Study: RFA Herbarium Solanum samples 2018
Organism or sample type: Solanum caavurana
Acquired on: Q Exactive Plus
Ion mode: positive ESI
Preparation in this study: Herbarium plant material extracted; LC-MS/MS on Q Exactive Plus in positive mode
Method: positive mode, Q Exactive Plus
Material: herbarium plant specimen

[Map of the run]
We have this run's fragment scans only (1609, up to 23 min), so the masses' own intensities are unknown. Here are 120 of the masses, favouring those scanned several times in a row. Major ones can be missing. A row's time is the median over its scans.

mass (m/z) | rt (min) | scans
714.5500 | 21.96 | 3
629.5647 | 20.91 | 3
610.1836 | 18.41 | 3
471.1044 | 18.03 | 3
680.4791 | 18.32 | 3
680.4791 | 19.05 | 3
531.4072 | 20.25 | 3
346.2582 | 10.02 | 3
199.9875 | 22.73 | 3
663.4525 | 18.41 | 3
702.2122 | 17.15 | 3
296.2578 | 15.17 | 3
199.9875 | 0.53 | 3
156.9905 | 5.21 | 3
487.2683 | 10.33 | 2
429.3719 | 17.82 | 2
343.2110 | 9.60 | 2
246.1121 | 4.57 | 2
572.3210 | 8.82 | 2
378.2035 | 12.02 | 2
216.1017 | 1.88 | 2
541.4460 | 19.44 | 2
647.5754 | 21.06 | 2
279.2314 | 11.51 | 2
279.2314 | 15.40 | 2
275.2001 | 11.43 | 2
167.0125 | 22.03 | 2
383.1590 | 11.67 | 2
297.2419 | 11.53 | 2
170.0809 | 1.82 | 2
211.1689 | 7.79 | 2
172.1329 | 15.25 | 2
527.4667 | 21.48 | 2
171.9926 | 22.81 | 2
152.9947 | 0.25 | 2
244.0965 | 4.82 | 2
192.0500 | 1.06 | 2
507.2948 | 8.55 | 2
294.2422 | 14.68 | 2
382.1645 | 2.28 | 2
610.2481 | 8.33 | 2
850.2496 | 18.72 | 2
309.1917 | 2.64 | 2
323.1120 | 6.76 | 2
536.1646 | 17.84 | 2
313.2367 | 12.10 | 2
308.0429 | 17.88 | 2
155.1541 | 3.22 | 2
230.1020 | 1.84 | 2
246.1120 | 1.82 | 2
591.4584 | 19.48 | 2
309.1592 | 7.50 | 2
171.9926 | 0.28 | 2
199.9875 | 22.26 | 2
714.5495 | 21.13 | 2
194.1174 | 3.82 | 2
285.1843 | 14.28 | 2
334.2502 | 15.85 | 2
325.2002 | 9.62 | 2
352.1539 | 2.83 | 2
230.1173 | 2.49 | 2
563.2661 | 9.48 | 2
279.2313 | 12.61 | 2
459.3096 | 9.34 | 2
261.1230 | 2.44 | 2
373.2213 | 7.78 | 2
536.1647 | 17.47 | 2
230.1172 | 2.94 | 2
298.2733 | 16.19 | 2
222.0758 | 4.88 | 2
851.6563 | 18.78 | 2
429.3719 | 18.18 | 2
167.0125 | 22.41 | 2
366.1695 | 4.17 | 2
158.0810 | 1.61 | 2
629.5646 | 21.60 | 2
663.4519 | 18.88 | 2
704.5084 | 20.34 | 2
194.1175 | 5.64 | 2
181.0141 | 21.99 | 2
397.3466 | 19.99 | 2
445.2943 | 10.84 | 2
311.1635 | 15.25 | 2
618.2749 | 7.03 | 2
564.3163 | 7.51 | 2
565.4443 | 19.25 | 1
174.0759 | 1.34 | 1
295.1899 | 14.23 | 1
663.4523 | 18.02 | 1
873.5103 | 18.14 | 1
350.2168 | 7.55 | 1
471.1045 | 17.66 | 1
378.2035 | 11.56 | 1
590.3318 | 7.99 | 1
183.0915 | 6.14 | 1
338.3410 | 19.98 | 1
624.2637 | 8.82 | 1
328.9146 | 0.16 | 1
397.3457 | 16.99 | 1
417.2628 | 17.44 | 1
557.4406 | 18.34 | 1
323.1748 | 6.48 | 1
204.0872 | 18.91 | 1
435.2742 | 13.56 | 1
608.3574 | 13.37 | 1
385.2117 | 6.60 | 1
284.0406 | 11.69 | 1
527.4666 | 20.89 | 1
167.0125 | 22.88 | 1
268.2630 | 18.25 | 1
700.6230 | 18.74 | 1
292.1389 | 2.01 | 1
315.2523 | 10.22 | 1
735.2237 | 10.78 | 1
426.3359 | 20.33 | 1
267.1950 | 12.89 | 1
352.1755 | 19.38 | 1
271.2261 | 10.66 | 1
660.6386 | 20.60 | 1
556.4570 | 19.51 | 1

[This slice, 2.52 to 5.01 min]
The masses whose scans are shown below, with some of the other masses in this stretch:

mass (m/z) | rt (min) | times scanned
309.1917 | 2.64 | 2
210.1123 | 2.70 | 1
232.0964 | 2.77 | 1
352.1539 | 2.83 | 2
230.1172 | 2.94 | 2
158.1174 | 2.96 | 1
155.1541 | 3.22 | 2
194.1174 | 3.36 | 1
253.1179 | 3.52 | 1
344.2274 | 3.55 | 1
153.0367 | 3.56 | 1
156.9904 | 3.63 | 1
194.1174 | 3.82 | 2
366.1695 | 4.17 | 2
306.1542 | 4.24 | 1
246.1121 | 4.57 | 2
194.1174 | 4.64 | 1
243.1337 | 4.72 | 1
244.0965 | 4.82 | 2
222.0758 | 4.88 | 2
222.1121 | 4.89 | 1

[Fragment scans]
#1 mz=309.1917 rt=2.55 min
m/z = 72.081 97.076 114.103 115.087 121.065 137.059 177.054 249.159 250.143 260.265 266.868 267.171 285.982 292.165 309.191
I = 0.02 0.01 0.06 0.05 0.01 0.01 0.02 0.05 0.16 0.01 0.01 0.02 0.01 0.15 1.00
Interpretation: Likely formula C15H24N4O3 ([M+H]+, ion C15H25N4O3+).
Structure candidates for C15H24N4O3 [M+H]+, most likely first:
COc1cc(CCC(=O)NCCCCNC(=N)N)ccc1O (in silico): 13%
COc1ccc(CCC(=O)NCCCCNC(=N)N)cc1O (in silico): 7%
not listed: 80%
Fragment ions:
309.191 C15H25N4O3+ precursor
292.165 C15H22N3O3+ loss of NH3
267.171 C14H23N2O3+ loss of CH2N2
250.143 C14H20NO3+ loss of CH5N3
249.159 C14H21N2O2+ loss of CH4N2O
177.054 C10H9O3+
137.059 C8H9O2+
121.065 C8H9O+
115.087 C5H11N2O+
114.103 C5H12N3+
97.076 C5H9N2+
72.081 C4H10N+

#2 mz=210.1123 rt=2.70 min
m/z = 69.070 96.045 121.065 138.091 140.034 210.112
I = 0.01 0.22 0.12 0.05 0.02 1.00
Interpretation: Best ion formula, uncertain: C11H16NO3+.
Structure candidates for C11H15NO3 [M+H]+, most likely first:
6-(4-oxo-1-pyridinyl)hexanoic acid, O=C(O)CCCCCn1ccc(=O)cc1: 11%
6-pyridin-3-yloxyhexanoic acid, O=C(O)CCCCCOc1cccnc1: 5%
not listed: 84%
Fragment ions:
210.112 C11H16NO3+ precursor
140.034 C6H6NO3+ loss of C5H10
138.091 C8H12NO+ loss of C3H4O2
121.065 C8H9O+ loss of C3H7NO2
96.045 C5H6NO+
69.070 C5H9+

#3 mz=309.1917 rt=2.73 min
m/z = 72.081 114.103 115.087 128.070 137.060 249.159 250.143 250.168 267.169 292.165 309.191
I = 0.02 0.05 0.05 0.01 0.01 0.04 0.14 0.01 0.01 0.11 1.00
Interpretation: Likely formula C15H24N4O3 ([M+H]+, ion C15H25N4O3+).
Structure candidates for C15H24N4O3 [M+H]+, most likely first:
COc1cc(CCC(=O)NCCCCNC(=N)N)ccc1O (in silico): 13%
COc1ccc(CCC(=O)NCCCCNC(=N)N)cc1O (in silico): 7%
not listed: 80%
Fragment ions:
309.191 C15H25N4O3+ precursor
292.165 C15H22N3O3+ loss of NH3
267.169 C14H23N2O3+ loss of CH2N2
250.143 C14H20NO3+ loss of CH5N3
249.159 C14H21N2O2+ loss of CH4N2O
137.060 C8H9O2+
128.070 C6H10NO2+
115.087 C5H11N2O+
114.103 C5H12N3+
72.081 C4H10N+

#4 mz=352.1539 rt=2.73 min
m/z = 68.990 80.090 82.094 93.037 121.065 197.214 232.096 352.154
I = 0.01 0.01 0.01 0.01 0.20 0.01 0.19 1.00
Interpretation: The ion is C21H22NO4+.
Fragment ions:
352.154 C21H22NO4+ precursor
232.096 C13H14NO3+
121.065 C8H9O+

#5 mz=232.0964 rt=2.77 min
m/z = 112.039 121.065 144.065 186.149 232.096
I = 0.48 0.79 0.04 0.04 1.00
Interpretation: The ion is C13H14NO3+.
Fragment ions:
232.096 C13H14NO3+ precursor
144.065 C6H10NO3+ loss of C7H4
121.065 C8H9O+
112.039 C5H6NO2+

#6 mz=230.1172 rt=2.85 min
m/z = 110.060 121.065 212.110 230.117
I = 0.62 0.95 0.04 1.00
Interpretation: Likely formula C14H15NO2 ([M+H]+, ion C14H16NO2+).
Structure candidates for C14H15NO2 [M+H]+, most likely first:
Oc1ccc(CCNc2ccc(O)cc2)cc1 (in silico): 13%
4-[1-(4-hydroxyanilino)ethyl]phenol, CC(Nc1ccc(O)cc1)c1ccc(O)cc1: 9%
not listed: 78%
Fragment ions:
230.117 C14H16NO2+ precursor
121.065 C8H9O+
110.060 C6H8NO+

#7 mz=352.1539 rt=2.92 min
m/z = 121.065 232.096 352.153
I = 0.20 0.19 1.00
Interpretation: The ion is C21H22NO4+.
Fragment ions:
352.153 C21H22NO4+ precursor
232.096 C13H14NO3+
121.065 C8H9O+

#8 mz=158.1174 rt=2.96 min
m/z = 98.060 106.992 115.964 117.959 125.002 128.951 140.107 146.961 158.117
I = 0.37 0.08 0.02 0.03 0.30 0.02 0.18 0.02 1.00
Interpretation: Likely formula C8H15NO2 ([M+H]+, ion C8H16NO2+).
Fragment ions:
158.117 C8H16NO2+ precursor
140.107 C8H14NO+ loss of H2O
98.060 C5H8NO+ loss of C3H8O

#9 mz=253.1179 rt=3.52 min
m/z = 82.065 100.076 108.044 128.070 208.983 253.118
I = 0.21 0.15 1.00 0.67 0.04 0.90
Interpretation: Likely formula C12H16N2O4 ([M+H]+, ion C12H17N2O4+). Likely class: Carboxylic acids and derivatives.
Fragment ions:
253.118 C12H17N2O4+ precursor
128.070 C6H10NO2+
108.044 C6H6NO+
100.076 C5H10NO+
82.065 C5H8N+

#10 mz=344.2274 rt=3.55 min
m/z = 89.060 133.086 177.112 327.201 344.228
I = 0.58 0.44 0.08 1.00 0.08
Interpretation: heptaethylene glycol, OCCOCCOCCOCCOCCOCCOCCO; C14H30O8, [M+NH4]+. No standard was run. Likely class: Organooxygen compounds.
Structure candidates for C14H30O8 [M+NH4]+, most likely first:
heptaethylene glycol, OCCOCCOCCOCCOCCOCCOCCO: 94%
not listed: 6%
Fragment ions:
344.228 C14H34NO8+ precursor
327.201 C14H31O8+ loss of NH3
177.112 C8H17O4+
133.086 C6H13O3+
89.060 C4H9O2+

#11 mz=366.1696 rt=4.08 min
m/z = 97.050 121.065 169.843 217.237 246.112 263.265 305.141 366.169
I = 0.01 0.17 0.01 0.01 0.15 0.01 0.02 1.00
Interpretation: The ion is C22H24NO4+.
Fragment ions:
366.169 C22H24NO4+ precursor
246.112 C14H16NO3+
121.065 C8H9O+

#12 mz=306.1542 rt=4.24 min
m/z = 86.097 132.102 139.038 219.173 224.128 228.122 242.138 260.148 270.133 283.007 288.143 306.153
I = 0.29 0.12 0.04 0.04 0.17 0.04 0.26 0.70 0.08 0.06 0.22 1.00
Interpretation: Likely formula C13H23NO7 ([M+H]+, ion C13H24NO7+). Likely class: Carboxylic acids and derivatives.
Structure candidates for C13H23NO7 [M+H]+, most likely first:
CCC(C)C(NC(=O)C1(O)CC(O)C(O)C(O)C1)C(=O)O: 21%
CC(C)CC(NC(=O)C1(O)CC(O)C(O)C(O)C1)C(=O)O (in silico): 5%
not listed: 74%
Fragment ions:
306.153 C13H24NO7+ precursor
288.143 C13H22NO6+ loss of H2O
270.133 C13H20NO5+ loss of 2 H2O
260.148 C12H22NO5+ loss of CH2O2
242.138 C12H20NO4+ loss of CH2O2 + H2O
228.122 C11H18NO4+ loss of C2H6O3
224.128 C12H18NO3+
139.038 C7H7O3+
132.102 C6H14NO2+
86.097 C5H12N+

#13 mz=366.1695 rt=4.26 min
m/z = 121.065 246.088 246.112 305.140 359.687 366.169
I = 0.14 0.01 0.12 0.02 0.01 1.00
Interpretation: The ion is C22H24NO4+.
Fragment ions:
366.169 C22H24NO4+ precursor
305.140 C20H19NO2+•
246.112 C14H16NO3+
121.065 C8H9O+

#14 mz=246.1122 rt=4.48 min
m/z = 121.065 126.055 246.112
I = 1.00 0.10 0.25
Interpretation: The ion is C14H16NO3+.
Fragment ions:
246.112 C14H16NO3+ precursor
126.055 C6H8NO2+
121.065 C8H9O+

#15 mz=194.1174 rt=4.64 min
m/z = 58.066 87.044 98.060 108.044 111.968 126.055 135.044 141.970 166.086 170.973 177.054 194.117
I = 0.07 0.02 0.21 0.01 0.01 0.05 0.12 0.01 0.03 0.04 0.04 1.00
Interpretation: Likely formula C11H15NO2 ([M+H]+, ion C11H16NO2+).
Fragment ions:
194.117 C11H16NO2+ precursor
166.086 C9H12NO2+ loss of C2H4
135.044 C8H7O2+ loss of C3H9N
126.055 C6H8NO2+ loss of C5H8
108.044 C6H6NO+ loss of C5H10O
98.060 C5H8NO+ loss of C6H8O
87.044 C4H7O2+
58.066 C3H8N+

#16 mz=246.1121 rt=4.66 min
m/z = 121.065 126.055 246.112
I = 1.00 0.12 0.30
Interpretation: The ion is C14H16NO3+.
Fragment ions:
246.112 C14H16NO3+ precursor
126.055 C6H8NO2+
121.065 C8H9O+

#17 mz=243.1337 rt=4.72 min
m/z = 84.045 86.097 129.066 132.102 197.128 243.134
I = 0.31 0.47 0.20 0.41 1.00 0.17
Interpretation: Likely formula C11H18N2O4 ([M+H]+, ion C11H19N2O4+). Likely class: Carboxylic acids and derivatives.
Structure candidates for C11H18N2O4 [M+H]+, most likely first:
3-(5-butan-2-yl-3,6-dioxopiperazin-2-yl)propanoic acid, CCC(C)C1NC(=O)C(CCC(=O)O)NC1=O: 4%
PyroglutamylIsoleucine, CCC(C)C(NC(=O)C1CCC(=O)N1)C(=O)O: 4%
Pyroglutamylleucine, CC(C)CC(NC(=O)C1CCC(=O)N1)C(=O)O: 4%
not listed: 88%
Fragment ions:
243.134 C11H19N2O4+ precursor
197.128 C10H17N2O2+ loss of CH2O2
132.102 C6H14NO2+
129.066 C5H9N2O2+
86.097 C5H12N+
84.045 C4H6NO+

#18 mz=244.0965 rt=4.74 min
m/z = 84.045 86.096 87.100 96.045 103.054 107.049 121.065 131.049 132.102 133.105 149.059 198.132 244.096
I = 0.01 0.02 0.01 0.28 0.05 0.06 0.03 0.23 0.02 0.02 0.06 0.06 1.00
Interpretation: The ion is C14H14NO3+.
Fragment ions:
244.096 C14H14NO3+ precursor
149.059 C9H9O2+ loss of C5H5NO
131.049 C9H7O+
121.065 C8H9O+
107.049 C7H7O+
103.054 C8H7+
96.045 C5H6NO+
84.045 C4H6NO+

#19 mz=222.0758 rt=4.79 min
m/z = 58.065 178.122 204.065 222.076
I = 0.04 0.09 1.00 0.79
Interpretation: Likely formula C11H11NO4 ([M+H]+, ion C11H12NO4+).
Fragment ions:
222.076 C11H12NO4+ precursor
204.065 C11H10NO3+ loss of H2O
58.065 C3H8N+

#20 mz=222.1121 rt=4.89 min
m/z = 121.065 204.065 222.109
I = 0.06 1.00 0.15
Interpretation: Best ion formula, uncertain: C12H16NO3+. The call may need more than this one scan. Some main peaks are unassigned, so the spectrum may be mixed.

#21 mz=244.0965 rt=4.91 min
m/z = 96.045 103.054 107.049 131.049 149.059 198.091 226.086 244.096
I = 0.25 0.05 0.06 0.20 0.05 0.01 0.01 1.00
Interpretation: The ion is C14H14NO3+. Likely class: Phenylpropanoic acids.
Fragment ions:
244.096 C14H14NO3+ precursor
226.086 C14H12NO2+ loss of H2O
198.091 C13H12NO+ loss of CH2O2
149.059 C9H9O2+ loss of C5H5NO
131.049 C9H7O+
107.049 C7H7O+
103.054 C8H7+
96.045 C5H6NO+

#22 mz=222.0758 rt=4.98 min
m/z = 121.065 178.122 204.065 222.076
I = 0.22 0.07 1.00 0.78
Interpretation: Likely formula C11H11NO4 ([M+H]+, ion C11H12NO4+).
Fragment ions:
222.076 C11H12NO4+ precursor
204.065 C11H10NO3+ loss of H2O
121.065 C8H9O+

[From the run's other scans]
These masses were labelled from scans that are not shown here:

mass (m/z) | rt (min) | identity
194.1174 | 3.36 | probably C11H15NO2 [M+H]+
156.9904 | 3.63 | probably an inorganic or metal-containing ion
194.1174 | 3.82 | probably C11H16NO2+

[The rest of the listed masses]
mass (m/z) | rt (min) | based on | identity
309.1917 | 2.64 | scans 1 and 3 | probably C15H24N4O3 [M+H]+
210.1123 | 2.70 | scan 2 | tentatively C11H16NO3+
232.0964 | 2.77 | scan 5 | C13H14NO3+
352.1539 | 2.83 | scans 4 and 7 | C21H22NO4+
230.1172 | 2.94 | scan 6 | probably C14H15NO2 [M+H]+
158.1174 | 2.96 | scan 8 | probably C8H15NO2 [M+H]+
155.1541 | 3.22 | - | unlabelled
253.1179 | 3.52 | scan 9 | probably C12H16N2O4 [M+H]+
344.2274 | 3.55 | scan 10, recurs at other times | heptaethylene glycol, C14H30O8 [M+NH4]+, usually a lab contaminant (perhaps background, or a peak's tail)
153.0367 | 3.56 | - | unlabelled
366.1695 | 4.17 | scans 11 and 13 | C22H24NO4+
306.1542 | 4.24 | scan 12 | probably C13H23NO7 [M+H]+
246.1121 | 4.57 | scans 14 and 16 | C14H16NO3+
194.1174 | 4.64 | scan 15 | probably C11H15NO2 [M+H]+
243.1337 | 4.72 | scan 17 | probably C11H18N2O4 [M+H]+
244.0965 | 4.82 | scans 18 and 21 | C14H14NO3+
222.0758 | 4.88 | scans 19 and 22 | probably C11H11NO4 [M+H]+
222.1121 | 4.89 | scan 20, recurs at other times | tentatively C12H16NO3+ (the spectrum may be mixed) (perhaps background, or a peak's tail)